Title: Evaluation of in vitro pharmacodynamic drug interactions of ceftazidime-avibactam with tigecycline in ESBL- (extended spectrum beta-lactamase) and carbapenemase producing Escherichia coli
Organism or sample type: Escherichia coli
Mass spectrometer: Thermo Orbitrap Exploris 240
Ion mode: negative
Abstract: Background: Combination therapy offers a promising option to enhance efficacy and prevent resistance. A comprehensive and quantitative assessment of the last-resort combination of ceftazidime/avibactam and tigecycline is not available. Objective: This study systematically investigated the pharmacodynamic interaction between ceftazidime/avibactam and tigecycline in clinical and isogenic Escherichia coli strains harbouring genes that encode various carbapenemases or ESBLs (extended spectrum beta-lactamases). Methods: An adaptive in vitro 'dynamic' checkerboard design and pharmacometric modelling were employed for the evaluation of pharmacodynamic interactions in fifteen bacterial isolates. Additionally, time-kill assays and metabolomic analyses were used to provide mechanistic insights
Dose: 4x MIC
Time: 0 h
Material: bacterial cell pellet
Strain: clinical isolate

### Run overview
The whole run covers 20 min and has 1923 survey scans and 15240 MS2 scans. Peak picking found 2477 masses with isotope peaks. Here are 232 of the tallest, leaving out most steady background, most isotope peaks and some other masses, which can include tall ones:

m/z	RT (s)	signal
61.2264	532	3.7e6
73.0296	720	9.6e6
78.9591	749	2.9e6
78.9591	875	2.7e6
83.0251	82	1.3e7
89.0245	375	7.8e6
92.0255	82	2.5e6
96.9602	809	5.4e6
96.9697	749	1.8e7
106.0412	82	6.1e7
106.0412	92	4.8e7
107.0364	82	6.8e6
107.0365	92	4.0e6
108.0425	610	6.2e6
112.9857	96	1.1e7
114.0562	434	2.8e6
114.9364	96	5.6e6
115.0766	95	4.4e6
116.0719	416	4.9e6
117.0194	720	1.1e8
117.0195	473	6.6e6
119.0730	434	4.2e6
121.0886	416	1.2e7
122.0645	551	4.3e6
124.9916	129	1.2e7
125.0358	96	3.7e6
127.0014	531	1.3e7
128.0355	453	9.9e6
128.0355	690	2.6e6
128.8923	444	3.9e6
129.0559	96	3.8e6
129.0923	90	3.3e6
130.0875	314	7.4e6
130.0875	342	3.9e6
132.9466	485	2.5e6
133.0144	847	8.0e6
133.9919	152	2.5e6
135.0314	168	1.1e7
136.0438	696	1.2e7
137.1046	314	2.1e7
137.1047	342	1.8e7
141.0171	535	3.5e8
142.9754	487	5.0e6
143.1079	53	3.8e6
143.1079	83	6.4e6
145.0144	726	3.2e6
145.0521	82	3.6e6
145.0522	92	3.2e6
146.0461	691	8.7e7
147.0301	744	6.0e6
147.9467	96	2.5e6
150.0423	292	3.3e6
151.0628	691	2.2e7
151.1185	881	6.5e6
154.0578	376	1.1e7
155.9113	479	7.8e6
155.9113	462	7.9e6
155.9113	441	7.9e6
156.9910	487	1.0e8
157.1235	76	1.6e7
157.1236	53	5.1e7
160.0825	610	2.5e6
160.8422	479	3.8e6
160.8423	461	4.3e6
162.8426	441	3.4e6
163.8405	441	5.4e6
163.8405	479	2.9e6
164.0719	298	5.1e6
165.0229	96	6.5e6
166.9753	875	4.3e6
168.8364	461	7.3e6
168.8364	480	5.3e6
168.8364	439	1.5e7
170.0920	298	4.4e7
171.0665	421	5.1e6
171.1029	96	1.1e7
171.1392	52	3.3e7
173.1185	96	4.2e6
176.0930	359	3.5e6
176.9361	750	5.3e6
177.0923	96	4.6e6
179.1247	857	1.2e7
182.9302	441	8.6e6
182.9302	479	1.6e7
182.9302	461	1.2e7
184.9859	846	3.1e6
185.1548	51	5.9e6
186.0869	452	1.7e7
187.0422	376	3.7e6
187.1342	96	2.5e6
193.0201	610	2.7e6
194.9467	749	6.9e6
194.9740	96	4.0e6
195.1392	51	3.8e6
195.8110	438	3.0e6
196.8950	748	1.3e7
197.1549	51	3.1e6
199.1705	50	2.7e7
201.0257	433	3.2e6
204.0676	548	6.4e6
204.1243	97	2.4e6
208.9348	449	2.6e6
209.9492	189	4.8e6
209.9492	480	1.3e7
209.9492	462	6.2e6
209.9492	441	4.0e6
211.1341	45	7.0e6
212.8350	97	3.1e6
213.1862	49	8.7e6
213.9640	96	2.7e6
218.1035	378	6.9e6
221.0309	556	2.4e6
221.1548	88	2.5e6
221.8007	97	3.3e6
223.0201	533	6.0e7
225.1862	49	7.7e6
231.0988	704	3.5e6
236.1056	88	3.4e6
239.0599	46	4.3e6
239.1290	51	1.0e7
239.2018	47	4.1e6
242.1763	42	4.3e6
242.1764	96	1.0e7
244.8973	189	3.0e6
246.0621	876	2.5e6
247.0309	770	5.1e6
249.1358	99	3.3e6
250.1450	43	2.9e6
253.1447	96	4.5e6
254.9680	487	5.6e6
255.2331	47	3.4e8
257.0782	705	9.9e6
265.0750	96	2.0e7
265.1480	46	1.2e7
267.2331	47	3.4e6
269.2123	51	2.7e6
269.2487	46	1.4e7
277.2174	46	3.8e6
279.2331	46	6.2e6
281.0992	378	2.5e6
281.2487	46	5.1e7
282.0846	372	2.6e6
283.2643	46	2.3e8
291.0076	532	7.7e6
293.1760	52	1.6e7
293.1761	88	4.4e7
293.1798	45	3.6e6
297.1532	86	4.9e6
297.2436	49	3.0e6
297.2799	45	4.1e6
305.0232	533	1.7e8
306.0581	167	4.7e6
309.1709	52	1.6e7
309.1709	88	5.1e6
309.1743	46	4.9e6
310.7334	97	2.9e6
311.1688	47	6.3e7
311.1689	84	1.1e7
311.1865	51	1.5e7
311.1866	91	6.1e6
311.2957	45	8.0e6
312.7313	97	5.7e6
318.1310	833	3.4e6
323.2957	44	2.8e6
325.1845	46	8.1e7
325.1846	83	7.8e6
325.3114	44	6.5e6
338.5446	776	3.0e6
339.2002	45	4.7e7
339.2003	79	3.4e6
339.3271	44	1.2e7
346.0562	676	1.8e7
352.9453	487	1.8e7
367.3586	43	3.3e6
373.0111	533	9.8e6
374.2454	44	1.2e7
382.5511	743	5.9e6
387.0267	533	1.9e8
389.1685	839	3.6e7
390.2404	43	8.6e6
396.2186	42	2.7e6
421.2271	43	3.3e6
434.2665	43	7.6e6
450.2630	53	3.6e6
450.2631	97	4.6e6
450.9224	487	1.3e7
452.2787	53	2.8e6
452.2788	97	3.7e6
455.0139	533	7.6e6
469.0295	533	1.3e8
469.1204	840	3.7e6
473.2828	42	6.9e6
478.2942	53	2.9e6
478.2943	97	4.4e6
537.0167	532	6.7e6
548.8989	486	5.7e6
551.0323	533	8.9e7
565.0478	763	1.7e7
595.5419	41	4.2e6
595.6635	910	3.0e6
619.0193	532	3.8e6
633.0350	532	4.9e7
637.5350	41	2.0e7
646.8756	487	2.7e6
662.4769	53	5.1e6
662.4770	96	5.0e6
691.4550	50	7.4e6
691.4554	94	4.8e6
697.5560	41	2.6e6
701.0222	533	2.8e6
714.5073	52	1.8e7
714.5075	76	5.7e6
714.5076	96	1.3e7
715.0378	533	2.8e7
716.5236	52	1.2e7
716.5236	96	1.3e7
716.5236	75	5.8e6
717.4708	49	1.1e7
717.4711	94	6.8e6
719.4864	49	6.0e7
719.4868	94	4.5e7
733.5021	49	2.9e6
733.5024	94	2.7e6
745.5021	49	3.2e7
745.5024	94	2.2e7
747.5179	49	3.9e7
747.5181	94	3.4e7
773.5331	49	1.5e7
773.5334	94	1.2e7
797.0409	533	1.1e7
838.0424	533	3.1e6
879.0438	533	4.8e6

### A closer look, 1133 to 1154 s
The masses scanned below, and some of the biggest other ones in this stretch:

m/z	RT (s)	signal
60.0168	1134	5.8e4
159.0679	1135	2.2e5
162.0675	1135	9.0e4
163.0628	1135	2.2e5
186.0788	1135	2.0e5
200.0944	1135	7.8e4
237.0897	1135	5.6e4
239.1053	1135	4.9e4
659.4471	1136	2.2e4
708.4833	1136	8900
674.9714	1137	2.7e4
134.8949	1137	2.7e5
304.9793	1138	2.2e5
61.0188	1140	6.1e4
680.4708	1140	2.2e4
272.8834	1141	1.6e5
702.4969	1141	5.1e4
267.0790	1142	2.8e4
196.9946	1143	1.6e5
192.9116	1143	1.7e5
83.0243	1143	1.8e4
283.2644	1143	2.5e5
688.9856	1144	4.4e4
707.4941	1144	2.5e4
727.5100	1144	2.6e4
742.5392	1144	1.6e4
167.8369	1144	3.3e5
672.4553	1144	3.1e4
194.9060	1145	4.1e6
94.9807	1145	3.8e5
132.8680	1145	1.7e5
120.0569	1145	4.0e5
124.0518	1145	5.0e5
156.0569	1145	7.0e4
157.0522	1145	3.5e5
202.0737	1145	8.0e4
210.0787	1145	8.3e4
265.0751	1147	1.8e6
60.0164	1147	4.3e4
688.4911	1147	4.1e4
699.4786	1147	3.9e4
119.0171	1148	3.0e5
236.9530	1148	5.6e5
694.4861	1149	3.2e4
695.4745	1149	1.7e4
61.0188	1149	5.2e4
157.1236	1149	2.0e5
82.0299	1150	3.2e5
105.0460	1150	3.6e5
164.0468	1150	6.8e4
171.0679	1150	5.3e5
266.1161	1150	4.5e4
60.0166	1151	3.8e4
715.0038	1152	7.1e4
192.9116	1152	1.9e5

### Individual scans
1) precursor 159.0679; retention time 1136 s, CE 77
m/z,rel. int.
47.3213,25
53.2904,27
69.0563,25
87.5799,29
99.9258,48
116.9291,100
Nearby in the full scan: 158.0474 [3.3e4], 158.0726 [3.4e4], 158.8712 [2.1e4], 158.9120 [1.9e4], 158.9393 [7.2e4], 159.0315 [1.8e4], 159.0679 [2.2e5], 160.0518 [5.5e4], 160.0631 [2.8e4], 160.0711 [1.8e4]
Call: Likely inorganic or metal-containing ion. This scan alone may not settle the call. Confidence 0.78.

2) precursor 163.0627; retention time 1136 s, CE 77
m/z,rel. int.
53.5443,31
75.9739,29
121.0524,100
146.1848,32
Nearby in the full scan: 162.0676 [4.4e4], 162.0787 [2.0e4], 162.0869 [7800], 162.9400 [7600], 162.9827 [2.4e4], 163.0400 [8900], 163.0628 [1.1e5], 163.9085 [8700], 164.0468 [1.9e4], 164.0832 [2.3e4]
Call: C7H7N4O-; most likely C7H8N4O as [M-H]-. No structure assigned. Confidence 0.90.
Peaks: 121.0524 = C5H5N4- loss of C2H2O

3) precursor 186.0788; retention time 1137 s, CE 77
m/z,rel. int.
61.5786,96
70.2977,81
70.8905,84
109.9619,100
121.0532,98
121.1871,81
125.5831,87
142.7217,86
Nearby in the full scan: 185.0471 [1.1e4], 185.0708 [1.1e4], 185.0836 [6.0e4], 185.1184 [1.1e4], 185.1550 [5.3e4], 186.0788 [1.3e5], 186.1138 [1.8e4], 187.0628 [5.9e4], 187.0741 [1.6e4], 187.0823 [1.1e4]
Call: Best ion formula, uncertain: C9H8N5-. Some main peaks are unassigned, so the spectrum may be mixed.

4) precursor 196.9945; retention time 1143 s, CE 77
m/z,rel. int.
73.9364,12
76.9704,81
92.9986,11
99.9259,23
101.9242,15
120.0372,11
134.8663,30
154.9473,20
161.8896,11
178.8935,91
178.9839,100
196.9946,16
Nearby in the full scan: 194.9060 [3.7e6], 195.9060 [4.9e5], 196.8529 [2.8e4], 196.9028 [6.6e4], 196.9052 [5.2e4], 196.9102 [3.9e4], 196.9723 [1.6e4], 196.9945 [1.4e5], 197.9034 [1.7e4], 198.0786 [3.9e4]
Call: Likely inorganic or metal-containing ion. Confidence 0.80. The spectrum may be mixed.

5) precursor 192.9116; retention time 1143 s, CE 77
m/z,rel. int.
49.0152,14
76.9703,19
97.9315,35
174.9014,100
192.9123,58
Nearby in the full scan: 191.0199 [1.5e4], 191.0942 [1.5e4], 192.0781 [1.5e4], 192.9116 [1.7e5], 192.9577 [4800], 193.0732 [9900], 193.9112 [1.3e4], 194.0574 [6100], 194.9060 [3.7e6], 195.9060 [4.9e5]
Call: Likely inorganic or metal-containing ion. This scan alone may not settle the call. Confidence 0.78.

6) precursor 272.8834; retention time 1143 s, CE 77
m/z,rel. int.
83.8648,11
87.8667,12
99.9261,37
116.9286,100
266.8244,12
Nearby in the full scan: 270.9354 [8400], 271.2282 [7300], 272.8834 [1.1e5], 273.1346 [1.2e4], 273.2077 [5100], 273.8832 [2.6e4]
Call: Likely inorganic or metal-containing ion. This scan alone may not settle the call. Confidence 0.78.

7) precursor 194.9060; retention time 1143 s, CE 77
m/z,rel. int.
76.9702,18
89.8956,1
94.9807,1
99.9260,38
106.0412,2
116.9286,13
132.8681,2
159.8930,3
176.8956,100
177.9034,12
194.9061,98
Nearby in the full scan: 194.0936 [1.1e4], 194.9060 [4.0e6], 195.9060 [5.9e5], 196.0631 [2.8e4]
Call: Likely inorganic or metal-containing ion. Confidence 0.80.

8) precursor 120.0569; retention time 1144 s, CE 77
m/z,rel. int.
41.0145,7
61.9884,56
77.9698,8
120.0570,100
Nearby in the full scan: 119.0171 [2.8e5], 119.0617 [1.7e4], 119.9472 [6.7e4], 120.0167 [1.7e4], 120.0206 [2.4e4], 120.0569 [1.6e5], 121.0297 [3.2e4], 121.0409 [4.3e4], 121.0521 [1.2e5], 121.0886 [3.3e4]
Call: The ion is C6H6N3-. This scan alone may not settle the call.

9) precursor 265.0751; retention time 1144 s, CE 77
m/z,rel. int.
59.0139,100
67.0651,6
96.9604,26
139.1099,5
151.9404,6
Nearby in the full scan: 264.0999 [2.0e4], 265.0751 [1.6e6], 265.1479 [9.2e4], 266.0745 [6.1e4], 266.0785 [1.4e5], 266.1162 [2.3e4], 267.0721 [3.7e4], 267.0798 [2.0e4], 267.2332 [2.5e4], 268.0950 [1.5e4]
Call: The ion is C10H17O6S-. This scan alone may not settle the call. Confidence 0.91.
Peaks: 96.9604 = HO4S- | 59.0139 = C2H3O2-

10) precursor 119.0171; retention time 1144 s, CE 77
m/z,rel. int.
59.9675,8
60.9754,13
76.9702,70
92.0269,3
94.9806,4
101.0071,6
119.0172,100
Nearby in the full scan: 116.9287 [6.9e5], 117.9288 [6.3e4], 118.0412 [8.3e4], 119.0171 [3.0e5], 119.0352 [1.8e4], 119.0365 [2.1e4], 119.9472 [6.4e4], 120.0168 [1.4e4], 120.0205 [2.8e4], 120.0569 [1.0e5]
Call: Best ion formula, uncertain: C4H7O2S-. Confidence 0.51. Class: Sulfonyls.
Peaks: 119.0172 = C4H7O2S- (precursor) | 101.0071 = C4H5OS- loss of H2O | 76.9702 = CHO2S- loss of C3H6 | 60.9754 = CHOS- loss of C3H6O

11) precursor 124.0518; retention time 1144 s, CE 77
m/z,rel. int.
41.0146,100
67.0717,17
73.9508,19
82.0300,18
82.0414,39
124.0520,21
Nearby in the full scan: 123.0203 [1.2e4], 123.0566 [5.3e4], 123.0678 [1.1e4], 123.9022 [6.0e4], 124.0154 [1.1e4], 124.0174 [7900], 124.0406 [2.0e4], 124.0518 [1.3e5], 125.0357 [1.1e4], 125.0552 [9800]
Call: C5H6N3O-; most likely C5H7N3O as [M-H]-. No structure assigned. Confidence 0.86.
Ranked candidates for C5H7N3O [M-H]-: 1-(1H-1,2,4-triazol-5-yl)propan-2-one, CC(=O)Cc1ncn[nH]1 6% | N-(1H-pyrazol-3-yl)acetamide, CC(=O)Nc1cc[nH]n1 4% | 1-(4H-triazol-5-yl)propan-2-one, CC(=O)CC1=NN=NC1 3% | not listed 87%
Peaks: 124.0520 = C5H6N3O- (precursor) | 82.0414 = C3H4N3- loss of C2H2O | 82.0300 = C4H4NO- loss of CH2N2

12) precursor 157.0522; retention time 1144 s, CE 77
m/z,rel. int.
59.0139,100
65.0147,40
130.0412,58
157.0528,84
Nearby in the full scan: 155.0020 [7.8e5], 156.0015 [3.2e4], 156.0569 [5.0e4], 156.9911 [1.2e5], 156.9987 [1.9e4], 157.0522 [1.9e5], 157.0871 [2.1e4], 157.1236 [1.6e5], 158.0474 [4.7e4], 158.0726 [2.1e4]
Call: C8H5N4-; most likely C8H6N4 as [M-H]-. No structure assigned. The spectrum may be mixed.

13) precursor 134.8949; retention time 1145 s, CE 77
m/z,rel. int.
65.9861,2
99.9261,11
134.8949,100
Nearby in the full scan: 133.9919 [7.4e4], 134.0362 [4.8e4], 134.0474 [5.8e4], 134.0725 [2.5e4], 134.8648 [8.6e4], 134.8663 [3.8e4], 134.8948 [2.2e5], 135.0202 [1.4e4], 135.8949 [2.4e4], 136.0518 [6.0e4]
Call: Likely inorganic or metal-containing ion. This scan alone may not settle the call. Confidence 0.78.

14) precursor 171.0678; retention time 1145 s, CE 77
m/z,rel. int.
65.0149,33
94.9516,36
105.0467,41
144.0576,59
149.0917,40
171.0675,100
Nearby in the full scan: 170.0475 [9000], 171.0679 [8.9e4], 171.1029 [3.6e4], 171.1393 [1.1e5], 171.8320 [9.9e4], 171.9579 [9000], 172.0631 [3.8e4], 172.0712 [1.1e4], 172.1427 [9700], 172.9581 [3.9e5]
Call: C9H7N4-; most likely C9H8N4 as [M-H]-. No structure assigned. Confidence 0.86. The spectrum may be mixed.
Ranked candidates for C9H8N4 [M-H]-: C=C1CC(C)=NC(C#N)=C(C#N)N1 14% | pentane-1,1,5,5-tetracarbonitrile, N#CC(C#N)CCCC(C#N)C#N 6% | 2-(2,6-dimethylpyrimidin-4-yl)propanedinitrile, Cc1cc(C(C#N)C#N)nc(C)n1 3% | not listed 77%
Peaks: 171.0675 = C9H7N4- (precursor) | 144.0576 = C8H6N3- loss of HCN | 105.0467 = C6H5N2- loss of C3H2N2 | 65.0149 = C3HN2-

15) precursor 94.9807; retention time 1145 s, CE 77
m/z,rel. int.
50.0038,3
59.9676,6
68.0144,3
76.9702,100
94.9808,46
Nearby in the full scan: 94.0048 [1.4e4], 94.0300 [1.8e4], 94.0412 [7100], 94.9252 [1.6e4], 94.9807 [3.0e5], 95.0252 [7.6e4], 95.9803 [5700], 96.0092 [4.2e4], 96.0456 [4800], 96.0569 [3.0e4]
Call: CH3O3S-; most likely CH4O3S as [M-H]-. No structure assigned. This scan alone may not settle the call. Confidence 0.78.
Ranked candidates for CH4O3S [M-H]-: Methanesulfonic acid, CS(=O)(=O)O 29% | C=S(=O)(O)O 4% | not listed 67%
Peaks: 94.9808 = CH3O3S- (precursor) | 76.9702 = CHO2S- loss of H2O

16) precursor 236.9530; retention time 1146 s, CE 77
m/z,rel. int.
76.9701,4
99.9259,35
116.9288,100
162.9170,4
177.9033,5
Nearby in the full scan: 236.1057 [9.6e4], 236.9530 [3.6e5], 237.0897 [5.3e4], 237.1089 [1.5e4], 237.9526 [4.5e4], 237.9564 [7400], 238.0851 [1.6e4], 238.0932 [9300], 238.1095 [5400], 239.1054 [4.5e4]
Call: Likely iron adduct ion: FeC5H9O5S-. Confidence 0.60.

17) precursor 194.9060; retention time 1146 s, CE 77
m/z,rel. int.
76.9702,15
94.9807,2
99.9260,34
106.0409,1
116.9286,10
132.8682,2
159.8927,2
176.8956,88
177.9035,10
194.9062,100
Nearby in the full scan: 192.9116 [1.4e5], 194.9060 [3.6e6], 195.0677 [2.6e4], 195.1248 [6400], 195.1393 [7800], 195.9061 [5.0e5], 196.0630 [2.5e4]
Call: Likely inorganic or metal-containing ion. Confidence 0.80.

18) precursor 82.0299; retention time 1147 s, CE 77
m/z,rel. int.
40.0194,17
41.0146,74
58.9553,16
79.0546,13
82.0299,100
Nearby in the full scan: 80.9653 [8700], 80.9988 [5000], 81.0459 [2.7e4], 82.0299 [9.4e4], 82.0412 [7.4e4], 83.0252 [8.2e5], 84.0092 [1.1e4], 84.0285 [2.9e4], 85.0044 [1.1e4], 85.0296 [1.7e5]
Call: Best ion formula, uncertain: C4H4NO-. This scan alone may not settle the call.

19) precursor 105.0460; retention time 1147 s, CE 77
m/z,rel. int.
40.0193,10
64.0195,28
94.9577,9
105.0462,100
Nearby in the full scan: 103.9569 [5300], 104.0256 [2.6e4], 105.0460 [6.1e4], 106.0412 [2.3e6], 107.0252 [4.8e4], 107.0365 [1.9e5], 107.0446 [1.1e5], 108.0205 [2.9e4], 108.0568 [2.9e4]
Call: The ion is C6H5N2-. Confidence 0.97.
Peaks: 105.0462 = C6H5N2- (precursor) | 64.0195 = C4H2N- loss of C2H3N | 40.0193 = C2H2N- loss of C4H3N

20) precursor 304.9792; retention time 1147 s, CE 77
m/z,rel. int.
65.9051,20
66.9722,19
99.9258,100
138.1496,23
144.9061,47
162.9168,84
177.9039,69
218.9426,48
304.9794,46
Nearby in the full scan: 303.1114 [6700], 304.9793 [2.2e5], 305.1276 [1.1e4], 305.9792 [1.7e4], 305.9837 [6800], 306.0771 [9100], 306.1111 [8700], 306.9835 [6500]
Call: Likely inorganic or metal-containing ion. Confidence 0.80.

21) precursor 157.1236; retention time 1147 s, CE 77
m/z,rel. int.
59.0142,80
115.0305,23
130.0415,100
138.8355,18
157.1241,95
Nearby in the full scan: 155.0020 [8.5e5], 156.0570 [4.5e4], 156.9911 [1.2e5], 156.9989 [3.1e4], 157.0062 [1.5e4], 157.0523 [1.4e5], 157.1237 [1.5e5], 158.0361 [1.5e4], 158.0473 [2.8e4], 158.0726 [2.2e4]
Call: C9H17O2-; most likely C9H18O2 as [M-H]-. No structure assigned. The spectrum may be mixed.

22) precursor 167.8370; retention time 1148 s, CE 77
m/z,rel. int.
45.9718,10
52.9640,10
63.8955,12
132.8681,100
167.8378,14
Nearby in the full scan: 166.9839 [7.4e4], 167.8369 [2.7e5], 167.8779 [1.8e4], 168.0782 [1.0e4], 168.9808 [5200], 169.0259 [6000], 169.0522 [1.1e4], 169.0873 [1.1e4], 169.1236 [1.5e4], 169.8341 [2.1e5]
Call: Likely inorganic or metal-containing ion. Confidence 0.65.

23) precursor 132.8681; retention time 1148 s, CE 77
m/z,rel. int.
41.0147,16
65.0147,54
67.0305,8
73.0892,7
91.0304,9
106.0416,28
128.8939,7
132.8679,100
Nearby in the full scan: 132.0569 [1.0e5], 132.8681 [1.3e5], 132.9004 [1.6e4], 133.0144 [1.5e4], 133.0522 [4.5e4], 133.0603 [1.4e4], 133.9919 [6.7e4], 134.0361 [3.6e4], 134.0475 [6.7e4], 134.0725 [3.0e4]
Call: No confident match or formula.

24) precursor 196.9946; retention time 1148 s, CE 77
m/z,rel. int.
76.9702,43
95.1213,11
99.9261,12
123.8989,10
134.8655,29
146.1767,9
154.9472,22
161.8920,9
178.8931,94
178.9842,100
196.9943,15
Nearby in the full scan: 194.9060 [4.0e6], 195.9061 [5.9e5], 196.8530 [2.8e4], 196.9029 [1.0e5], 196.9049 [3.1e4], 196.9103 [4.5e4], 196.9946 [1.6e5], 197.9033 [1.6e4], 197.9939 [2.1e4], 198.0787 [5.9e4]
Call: Likely inorganic or metal-containing ion. Confidence 0.80. The spectrum may be mixed.

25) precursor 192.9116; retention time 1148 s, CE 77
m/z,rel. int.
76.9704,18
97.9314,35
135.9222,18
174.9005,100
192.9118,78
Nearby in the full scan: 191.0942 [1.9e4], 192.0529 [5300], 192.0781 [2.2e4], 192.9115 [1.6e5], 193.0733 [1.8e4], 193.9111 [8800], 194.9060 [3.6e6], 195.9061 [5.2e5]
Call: Likely inorganic or metal-containing ion. This scan alone may not settle the call. Confidence 0.78.

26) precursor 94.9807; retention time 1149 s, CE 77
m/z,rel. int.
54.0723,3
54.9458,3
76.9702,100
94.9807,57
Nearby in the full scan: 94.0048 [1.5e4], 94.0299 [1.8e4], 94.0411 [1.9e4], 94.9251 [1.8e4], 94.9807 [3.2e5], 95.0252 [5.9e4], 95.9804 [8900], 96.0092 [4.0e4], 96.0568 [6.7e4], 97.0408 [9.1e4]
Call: The ion is CH3O3S-. This scan alone may not settle the call. Confidence 0.94.
Ranked candidates for CH4O3S [M-H]-: Methanesulfonic acid, CS(=O)(=O)O 21% | C=S(=O)(O)O 4% | not listed 75%
Peaks: 94.9807 = CH3O3S- (precursor) | 76.9702 = CHO2S- loss of H2O

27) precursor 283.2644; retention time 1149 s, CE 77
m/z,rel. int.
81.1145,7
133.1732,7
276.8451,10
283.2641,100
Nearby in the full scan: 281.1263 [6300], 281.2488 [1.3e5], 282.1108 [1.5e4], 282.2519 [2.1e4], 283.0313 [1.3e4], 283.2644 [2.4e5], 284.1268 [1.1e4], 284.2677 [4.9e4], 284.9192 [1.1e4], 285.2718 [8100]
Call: The ion is C18H35O2-.

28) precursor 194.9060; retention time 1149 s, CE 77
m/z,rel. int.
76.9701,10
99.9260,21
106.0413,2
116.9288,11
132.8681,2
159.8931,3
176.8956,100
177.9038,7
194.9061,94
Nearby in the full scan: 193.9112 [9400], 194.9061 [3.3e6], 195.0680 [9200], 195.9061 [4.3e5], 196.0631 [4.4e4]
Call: Likely inorganic or metal-containing ion. Confidence 0.80.

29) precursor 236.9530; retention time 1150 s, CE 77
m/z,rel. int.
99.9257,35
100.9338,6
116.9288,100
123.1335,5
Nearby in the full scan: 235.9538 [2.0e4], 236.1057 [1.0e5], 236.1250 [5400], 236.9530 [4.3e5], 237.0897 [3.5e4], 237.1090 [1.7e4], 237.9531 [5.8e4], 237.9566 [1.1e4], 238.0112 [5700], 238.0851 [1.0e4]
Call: Likely inorganic or metal-containing ion. This scan alone may not settle the call. Confidence 0.78.

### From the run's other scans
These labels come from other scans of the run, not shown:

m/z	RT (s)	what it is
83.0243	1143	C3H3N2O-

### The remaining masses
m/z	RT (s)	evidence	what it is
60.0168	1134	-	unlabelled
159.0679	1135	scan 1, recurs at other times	probably an inorganic or metal-containing ion (perhaps background, or a peak's tail)
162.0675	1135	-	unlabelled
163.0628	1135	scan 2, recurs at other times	probably C7H8N4O [M-H]- (perhaps background, or a peak's tail)
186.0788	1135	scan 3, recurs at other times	tentatively C9H8N5- (the spectrum may be mixed) (perhaps background, or a peak's tail)
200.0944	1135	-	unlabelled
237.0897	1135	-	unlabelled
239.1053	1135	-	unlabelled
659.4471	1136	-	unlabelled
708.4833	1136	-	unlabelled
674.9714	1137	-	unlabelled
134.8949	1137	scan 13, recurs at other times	probably an inorganic or metal-containing ion (perhaps background, or a peak's tail)
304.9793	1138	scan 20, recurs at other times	probably an inorganic or metal-containing ion (perhaps background, or a peak's tail)
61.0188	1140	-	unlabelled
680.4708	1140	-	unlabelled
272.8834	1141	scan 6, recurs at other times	probably an inorganic or metal-containing ion (perhaps background, or a peak's tail)
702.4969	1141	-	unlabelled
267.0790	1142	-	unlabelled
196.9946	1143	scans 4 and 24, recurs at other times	probably an inorganic or metal-containing ion (perhaps background, or a peak's tail)
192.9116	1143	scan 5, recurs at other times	probably an inorganic or metal-containing ion (perhaps background, or a peak's tail)
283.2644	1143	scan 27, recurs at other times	probably C18H35O2- (perhaps background, or a peak's tail)
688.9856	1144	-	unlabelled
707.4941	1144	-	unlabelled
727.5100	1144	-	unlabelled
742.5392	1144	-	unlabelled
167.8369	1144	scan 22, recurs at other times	probably an inorganic or metal-containing ion (perhaps background, or a peak's tail)
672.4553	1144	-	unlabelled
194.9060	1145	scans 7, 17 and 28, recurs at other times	probably an inorganic or metal-containing ion (perhaps background, or a peak's tail)
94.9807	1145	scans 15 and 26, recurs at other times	probably CH4O3S [M-H]- (perhaps background, or a peak's tail)
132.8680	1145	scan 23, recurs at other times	unlabelled (perhaps background, or a peak's tail)
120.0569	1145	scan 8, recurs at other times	probably C6H6N3- (perhaps background, or a peak's tail)
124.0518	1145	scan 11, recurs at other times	probably C5H7N3O [M-H]- (perhaps background, or a peak's tail)
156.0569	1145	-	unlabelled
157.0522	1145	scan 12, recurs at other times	probably C8H6N4 [M-H]- (the spectrum may be mixed) (perhaps background, or a peak's tail)
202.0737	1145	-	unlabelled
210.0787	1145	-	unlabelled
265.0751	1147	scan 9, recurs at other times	probably C10H17O6S- (perhaps background, or a peak's tail)
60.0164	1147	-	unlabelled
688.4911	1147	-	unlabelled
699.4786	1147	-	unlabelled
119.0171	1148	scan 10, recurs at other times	tentatively C4H7O2S- (perhaps background, or a peak's tail)
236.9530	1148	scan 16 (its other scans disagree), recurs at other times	probably an iron adduct ion (perhaps background, or a peak's tail)
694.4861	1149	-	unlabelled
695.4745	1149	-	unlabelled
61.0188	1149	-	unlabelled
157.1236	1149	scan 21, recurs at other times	probably C9H18O2 [M-H]- (the spectrum may be mixed) (perhaps background, or a peak's tail)
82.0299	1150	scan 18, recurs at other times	tentatively C4H4NO- (perhaps background, or a peak's tail)
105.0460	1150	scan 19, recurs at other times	C6H5N2- (perhaps background, or a peak's tail)
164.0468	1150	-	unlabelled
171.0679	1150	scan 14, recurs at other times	probably C9H8N4 [M-H]- (the spectrum may be mixed) (perhaps background, or a peak's tail)
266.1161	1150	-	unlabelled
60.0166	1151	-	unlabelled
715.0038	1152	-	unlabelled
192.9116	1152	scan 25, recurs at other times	probably an inorganic or metal-containing ion (perhaps background, or a peak's tail)